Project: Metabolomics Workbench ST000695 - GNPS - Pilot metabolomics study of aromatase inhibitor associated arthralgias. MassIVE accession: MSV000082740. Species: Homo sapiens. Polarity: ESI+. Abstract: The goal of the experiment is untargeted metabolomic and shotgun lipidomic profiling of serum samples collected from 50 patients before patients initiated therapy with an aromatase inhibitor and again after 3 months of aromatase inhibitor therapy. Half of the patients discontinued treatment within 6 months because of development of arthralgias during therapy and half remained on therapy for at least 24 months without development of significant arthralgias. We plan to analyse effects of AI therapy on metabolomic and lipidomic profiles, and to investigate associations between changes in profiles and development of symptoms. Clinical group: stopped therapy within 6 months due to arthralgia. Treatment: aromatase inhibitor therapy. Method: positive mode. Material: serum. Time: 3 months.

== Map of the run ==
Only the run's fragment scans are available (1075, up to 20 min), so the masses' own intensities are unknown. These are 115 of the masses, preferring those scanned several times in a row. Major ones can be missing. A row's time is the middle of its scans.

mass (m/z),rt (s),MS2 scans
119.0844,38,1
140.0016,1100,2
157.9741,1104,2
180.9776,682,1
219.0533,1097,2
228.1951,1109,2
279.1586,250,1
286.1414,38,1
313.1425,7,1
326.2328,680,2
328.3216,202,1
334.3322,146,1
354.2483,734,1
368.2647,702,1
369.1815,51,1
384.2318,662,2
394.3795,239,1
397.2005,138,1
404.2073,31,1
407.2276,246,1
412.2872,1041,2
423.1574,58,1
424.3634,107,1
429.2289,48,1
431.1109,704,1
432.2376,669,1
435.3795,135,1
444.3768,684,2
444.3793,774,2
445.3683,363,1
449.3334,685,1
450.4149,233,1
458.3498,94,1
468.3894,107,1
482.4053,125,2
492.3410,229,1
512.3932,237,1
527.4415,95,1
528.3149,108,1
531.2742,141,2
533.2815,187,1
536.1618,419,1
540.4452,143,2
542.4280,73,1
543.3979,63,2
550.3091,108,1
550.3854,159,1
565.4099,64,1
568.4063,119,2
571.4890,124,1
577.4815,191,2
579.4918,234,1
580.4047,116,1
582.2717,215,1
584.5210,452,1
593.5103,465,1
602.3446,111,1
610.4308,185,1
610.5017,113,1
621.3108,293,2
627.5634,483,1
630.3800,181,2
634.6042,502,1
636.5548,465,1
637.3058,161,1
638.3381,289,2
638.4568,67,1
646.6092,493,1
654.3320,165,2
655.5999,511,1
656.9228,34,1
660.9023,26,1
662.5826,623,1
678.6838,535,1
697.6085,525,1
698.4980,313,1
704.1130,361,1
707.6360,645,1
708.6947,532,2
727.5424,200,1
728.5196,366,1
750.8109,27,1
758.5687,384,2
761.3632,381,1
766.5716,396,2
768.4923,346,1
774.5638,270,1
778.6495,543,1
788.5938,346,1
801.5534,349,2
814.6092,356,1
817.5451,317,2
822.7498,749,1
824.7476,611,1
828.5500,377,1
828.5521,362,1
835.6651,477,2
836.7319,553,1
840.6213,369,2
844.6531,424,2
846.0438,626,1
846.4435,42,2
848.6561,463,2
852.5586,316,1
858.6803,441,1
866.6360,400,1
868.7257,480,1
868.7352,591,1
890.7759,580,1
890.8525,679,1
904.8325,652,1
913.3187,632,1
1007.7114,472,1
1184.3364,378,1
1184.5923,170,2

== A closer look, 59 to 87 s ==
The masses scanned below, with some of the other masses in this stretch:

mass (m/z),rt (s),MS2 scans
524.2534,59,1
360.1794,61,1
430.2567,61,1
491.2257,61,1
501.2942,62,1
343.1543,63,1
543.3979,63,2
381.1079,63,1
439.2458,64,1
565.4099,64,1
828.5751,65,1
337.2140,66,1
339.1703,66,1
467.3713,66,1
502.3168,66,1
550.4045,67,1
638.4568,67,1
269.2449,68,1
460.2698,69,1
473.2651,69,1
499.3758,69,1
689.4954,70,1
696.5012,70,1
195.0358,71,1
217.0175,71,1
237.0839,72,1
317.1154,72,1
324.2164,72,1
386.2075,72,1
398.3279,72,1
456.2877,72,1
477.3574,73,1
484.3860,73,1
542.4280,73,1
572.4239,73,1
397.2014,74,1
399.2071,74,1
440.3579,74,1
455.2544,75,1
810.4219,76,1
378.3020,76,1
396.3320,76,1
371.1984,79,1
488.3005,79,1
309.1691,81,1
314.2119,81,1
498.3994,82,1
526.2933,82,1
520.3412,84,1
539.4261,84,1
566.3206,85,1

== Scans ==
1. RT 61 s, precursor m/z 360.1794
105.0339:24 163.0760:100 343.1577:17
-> [M+NH4]+ of C20H22O5; a weak lead is Di(propylene glycol) dibenzoate, CC(COCC(C)OC(=O)c1ccccc1)OC(=O)c1ccccc1 or something close to it. Confidence 0.58.
Possible structures for C20H22O5 [M+NH4]+ (probability): Di(propylene glycol) dibenzoate, CC(COCC(C)OC(=O)c1ccccc1)OC(=O)c1ccccc1 0.40 | 3-(3-benzoyloxypropoxy)propyl benzoate, O=C(OCCCOCCCOC(=O)c1ccccc1)c1ccccc1 0.08 | 2-(2-benzoyloxypropoxy)propyl benzoate, CC(COC(=O)c1ccccc1)OCC(C)OC(=O)c1ccccc1 0.04 | 2-(1-benzoyloxypropan-2-yloxy)propyl benzoate, CC(COC(=O)c1ccccc1)OC(C)COC(=O)c1ccccc1 0.03 | not listed 0.45
Assigned peaks: m/z 105.0339 C7H5O+ | m/z 163.0760 C10H11O2+

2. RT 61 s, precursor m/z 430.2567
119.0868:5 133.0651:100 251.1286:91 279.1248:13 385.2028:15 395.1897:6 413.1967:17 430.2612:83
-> Tentative formulas, best first: C25H36NO5+ 0.51. If C25H36NO5+: assigned ions: 385.2028 C23H29O5+, 279.1248 C15H19O5+, 251.1286 C14H19O4+, 133.0651 C9H9O+, 119.0868 C9H11+.

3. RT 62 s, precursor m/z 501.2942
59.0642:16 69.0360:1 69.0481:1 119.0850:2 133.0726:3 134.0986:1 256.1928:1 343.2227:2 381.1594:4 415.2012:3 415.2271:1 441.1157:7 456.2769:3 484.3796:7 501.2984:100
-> Neutral losses: CH3NO to 456.2769. Small ions: 119.0850 C9H11+.

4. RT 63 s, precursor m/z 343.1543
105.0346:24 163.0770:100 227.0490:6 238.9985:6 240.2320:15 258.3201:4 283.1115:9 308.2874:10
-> Appears at about the same time as scan 1, and together they fit one molecule, C20H22O5, as [M+NH4]+ there and [M+H]+ here. The ion is then C20H23O5+.

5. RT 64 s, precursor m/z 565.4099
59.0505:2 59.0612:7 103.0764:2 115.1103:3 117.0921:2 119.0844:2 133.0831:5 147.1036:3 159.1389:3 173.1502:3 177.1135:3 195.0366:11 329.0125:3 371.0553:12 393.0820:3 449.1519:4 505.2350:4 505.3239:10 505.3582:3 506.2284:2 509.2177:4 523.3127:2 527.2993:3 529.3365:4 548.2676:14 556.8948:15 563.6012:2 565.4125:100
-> Small ions: 159.1389 C9H19O2+, 117.0921 C6H13O2+, 103.0764 C5H11O2+, 59.0612 C2H7N2+.

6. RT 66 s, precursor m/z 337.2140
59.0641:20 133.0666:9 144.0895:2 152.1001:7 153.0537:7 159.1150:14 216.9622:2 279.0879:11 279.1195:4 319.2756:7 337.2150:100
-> Ion formula probably C18H34KO3+. This ion alone may not settle the call.

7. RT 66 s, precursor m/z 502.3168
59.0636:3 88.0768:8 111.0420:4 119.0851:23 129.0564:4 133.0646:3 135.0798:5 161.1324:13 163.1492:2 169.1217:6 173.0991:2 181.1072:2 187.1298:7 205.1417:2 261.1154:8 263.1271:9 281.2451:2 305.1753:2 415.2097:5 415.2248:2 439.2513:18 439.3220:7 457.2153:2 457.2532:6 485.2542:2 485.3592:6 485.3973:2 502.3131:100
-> Small ions: 163.1492 C12H19+, 161.1324 C12H17+, 119.0851 C9H11+, 88.0768 C4H10NO+. Tentative formulas, best first: C29H44NO6+ 0.36.

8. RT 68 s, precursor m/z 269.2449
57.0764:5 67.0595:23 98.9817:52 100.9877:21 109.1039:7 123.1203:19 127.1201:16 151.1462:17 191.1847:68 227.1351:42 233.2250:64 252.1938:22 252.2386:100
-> Ion formula probably C17H33O2+. A better scan would help confirm this.

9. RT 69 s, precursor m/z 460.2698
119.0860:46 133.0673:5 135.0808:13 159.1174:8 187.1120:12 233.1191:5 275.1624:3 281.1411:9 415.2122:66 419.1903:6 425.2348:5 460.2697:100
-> C26H38NO6+; most likely C26H34O6 as [M+NH4]+. No structure assigned. Confidence 0.80.
Assigned peaks: m/z 119.0860 C9H11+ | m/z 135.0808 C9H11O+ | m/z 159.1174 C12H15+ | m/z 187.1120 C13H15O+ | m/z 233.1191 C14H17O3+ | m/z 281.1411 C18H19NO2+• | m/z 415.2122 C24H31O6+ | m/z 425.2348 C26H33O5+ | m/z 460.2697 C26H38NO6+ precursor

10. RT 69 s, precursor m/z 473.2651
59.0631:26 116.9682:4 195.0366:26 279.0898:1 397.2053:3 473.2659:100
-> Ion formula probably C22H43NaO7P+. This ion alone may not settle the call.

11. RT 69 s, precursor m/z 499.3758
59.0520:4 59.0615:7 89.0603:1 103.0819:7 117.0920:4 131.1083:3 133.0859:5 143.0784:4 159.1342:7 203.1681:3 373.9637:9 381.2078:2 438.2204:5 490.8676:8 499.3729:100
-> Small ions: 117.0920 C6H13O2+, 89.0603 C4H9O2+, 59.0615 C2H7N2+.

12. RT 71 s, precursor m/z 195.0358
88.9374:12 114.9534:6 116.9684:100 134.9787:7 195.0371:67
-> Likely inorganic or metal-containing ion. Confidence 0.80.

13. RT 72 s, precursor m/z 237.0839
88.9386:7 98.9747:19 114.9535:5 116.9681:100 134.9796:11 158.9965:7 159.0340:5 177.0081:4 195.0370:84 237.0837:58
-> Likely inorganic or metal-containing ion. Confidence 0.93.

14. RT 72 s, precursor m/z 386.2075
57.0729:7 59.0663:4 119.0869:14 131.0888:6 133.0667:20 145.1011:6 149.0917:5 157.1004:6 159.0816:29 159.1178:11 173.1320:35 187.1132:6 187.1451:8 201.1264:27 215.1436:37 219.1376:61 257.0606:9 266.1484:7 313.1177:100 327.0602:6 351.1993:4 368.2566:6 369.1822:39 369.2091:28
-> Neutral losses: NH3 to 369.1822. Tentative formulas, best first: C21H28N3O4+ 0.72; C16H33N3NaO4S+ 0.11. If C21H28N3O4+: assigned product ions: 369.1822 C21H25N2O4+, 313.1177 C17H17N2O4+, 266.1484 C13H20N3O3+, 219.1376 C14H19O2+, 215.1436 C15H19O+, 187.1451 C9H19N2O2+, 187.1132 C13H15O+, 173.1320 C13H17+, 159.1178 C12H15+, 159.0816 C11H11O+, 157.1004 C12H13+, 149.0917 C5H13N2O3+, 145.1011 C11H13+.

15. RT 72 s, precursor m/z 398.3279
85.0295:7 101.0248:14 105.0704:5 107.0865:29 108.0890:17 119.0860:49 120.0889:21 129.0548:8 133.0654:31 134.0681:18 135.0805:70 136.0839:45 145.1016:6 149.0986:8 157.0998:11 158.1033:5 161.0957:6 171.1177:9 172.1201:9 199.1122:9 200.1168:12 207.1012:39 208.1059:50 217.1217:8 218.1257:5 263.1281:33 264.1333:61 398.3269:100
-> Ion formula probably C23H44NO4+.

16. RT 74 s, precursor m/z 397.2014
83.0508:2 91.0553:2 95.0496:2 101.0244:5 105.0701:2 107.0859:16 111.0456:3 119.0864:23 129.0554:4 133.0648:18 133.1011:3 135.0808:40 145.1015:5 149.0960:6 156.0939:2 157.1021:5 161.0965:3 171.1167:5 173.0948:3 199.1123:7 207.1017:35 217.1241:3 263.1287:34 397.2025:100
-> Ion formula probably C24H29O5+. Confidence 0.58.
Possible structures for C24H30O6 [M+H-H2O]+ (probability): Dimethyldibenzylidene sorbitol, Cc1ccc(C2OC3COC(c4ccc(C)c(C)c4)OC3C(C(O)CO)O2)cc1C 0.10 | Cc1cc(C)cc(C2OC3COC(c4cc(C)cc(C)c4)OC3C(C(O)CO)O2)c1 0.03 | not listed 0.87
Assigned peaks: m/z 91.0553 C7H7+ | m/z 95.0496 C6H7O+ | m/z 101.0244 C4H5O3+ | m/z 105.0701 C8H9+ | m/z 107.0859 C8H11+ | m/z 119.0864 C9H11+ | m/z 129.0554 C6H9O3+ | m/z 133.0648 C9H9O+ | m/z 133.1011 C10H13+ | m/z 135.0808 C9H11O+ | m/z 145.1015 C11H13+ | m/z 149.0960 C10H13O+ | m/z 157.1021 C12H13+ | m/z 161.0965 C11H13O+ | m/z 171.1167 C13H15+ | m/z 199.1123 C14H15O+ | m/z 207.1017 C12H15O3+ | m/z 217.1241 C14H17O2+ | m/z 263.1287 C15H19O4+ | m/z 397.2025 C24H29O5+ precursor

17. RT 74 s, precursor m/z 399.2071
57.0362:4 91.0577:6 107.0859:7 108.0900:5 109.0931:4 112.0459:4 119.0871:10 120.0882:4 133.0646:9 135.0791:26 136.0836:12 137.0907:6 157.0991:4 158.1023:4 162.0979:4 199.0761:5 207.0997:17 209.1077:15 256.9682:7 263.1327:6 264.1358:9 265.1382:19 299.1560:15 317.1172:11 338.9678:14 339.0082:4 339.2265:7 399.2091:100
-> Small ions: 107.0859 C8H11+.

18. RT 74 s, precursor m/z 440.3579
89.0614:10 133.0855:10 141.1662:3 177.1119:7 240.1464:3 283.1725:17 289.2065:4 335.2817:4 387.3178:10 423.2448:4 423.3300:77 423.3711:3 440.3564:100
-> C22H50NO7+; most likely C22H46O7 as [M+NH4]+. No structure assigned. A better scan would help confirm this. Confidence 0.91.
Possible structures for C22H46O7 [M+NH4]+ (probability): CCCCCCCCCCOCCOCCOCCOCCOCCOCCO 0.37 | CCCCCCCCC(C)OCCOCCOCCOCCOCCOCCO (in silico) 0.04 | CCCCCC(CCC)COCCOCCOCCOCCOCCOCCO 0.04 | not listed 0.55
Assigned peaks: m/z 133.0855 C6H13O3+ | m/z 177.1119 C8H17O4+ | m/z 423.3300 C22H47O7+ | m/z 440.3564 C22H50NO7+ precursor

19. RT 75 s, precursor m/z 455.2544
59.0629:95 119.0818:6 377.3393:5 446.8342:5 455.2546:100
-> Ion formula probably C26H35N2O5+. This ion alone may not settle the call.

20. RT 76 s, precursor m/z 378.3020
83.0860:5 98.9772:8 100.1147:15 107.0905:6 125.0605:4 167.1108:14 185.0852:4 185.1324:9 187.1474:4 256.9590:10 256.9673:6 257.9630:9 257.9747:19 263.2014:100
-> Small ions: 83.0860 C6H11+. Tentative formulas, best first: C23H40NO3+ 0.16.

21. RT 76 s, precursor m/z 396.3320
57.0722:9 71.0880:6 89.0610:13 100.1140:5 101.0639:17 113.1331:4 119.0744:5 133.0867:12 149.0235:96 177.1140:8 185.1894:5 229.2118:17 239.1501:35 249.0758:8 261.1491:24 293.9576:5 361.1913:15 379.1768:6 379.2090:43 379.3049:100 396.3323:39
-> Neutral losses: NH3 to 379.3049. Small ions: 133.0867 C6H13O3+.

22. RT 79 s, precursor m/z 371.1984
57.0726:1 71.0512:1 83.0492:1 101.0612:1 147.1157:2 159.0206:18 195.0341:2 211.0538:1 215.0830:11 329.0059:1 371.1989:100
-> Likely metal adduct ion. Confidence 0.51.

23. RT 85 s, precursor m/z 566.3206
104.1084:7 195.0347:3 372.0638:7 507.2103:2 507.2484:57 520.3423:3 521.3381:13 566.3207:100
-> C28H50NNaO7P+; most likely C28H50NO7P as [M+Na]+. No structure assigned. Confidence 0.95.
Assigned peaks: m/z 507.2484 C25H41NaO7P+ | m/z 566.3207 C28H50NNaO7P+ precursor

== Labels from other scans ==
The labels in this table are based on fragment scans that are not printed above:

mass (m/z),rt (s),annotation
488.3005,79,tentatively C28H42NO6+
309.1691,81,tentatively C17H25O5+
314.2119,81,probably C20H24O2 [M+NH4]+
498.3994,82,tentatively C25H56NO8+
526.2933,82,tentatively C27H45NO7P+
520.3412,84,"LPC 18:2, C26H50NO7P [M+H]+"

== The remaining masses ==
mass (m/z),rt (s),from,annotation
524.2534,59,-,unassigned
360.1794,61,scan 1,"tentatively Di(propylene glycol) dibenzoate or an isomer, C20H22O5 [M+NH4]+, usually a lab contaminant"
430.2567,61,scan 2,unassigned
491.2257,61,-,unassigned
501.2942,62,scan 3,unassigned
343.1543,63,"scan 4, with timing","probably [M+H]+ of the molecule that gives 360.1794 (tentatively Di(propylene glycol) dibenzoate or an isomer), usually a lab contaminant"
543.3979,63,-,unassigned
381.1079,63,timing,"probably [M+K]+ of the molecule that gives 360.1794 (tentatively Di(propylene glycol) dibenzoate or an isomer), usually a lab contaminant"
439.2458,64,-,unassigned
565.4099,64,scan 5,unassigned
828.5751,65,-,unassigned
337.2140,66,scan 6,tentatively C18H34KO3+
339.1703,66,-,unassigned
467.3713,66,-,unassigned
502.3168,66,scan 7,unassigned
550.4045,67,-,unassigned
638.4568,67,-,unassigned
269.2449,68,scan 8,tentatively C17H33O2+
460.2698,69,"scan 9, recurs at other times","probably C26H34O6 [M+NH4]+ (perhaps background, or a peak's tail)"
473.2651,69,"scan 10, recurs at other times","tentatively C22H43NaO7P+ (perhaps background, or a peak's tail)"
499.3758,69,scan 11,unassigned
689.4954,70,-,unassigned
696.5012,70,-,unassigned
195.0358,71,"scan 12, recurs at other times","probably an inorganic or metal-containing ion (perhaps background, or a peak's tail)"
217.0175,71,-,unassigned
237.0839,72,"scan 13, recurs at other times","probably an inorganic or metal-containing ion (perhaps background, or a peak's tail)"
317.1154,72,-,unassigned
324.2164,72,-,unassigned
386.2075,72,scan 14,unassigned
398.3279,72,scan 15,tentatively C23H44NO4+
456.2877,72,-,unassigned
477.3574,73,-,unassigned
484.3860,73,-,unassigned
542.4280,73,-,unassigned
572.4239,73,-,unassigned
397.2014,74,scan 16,tentatively C24H29O5+
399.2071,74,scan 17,unassigned
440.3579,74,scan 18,probably C22H46O7 [M+NH4]+
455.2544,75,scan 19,tentatively C26H35N2O5+
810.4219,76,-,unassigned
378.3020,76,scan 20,unassigned
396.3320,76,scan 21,unassigned
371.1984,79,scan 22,probably a metal adduct ion
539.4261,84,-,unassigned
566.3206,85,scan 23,probably C28H50NO7P [M+Na]+

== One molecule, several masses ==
- At 61 s, 3 masses probably come from one molecule, tentatively Di(propylene glycol) dibenzoate or an isomer (C20H22O5), usually a lab contaminant: 360.1794 [M+NH4]+, 343.1543 [M+H]+ and 381.1079 [M+K]+.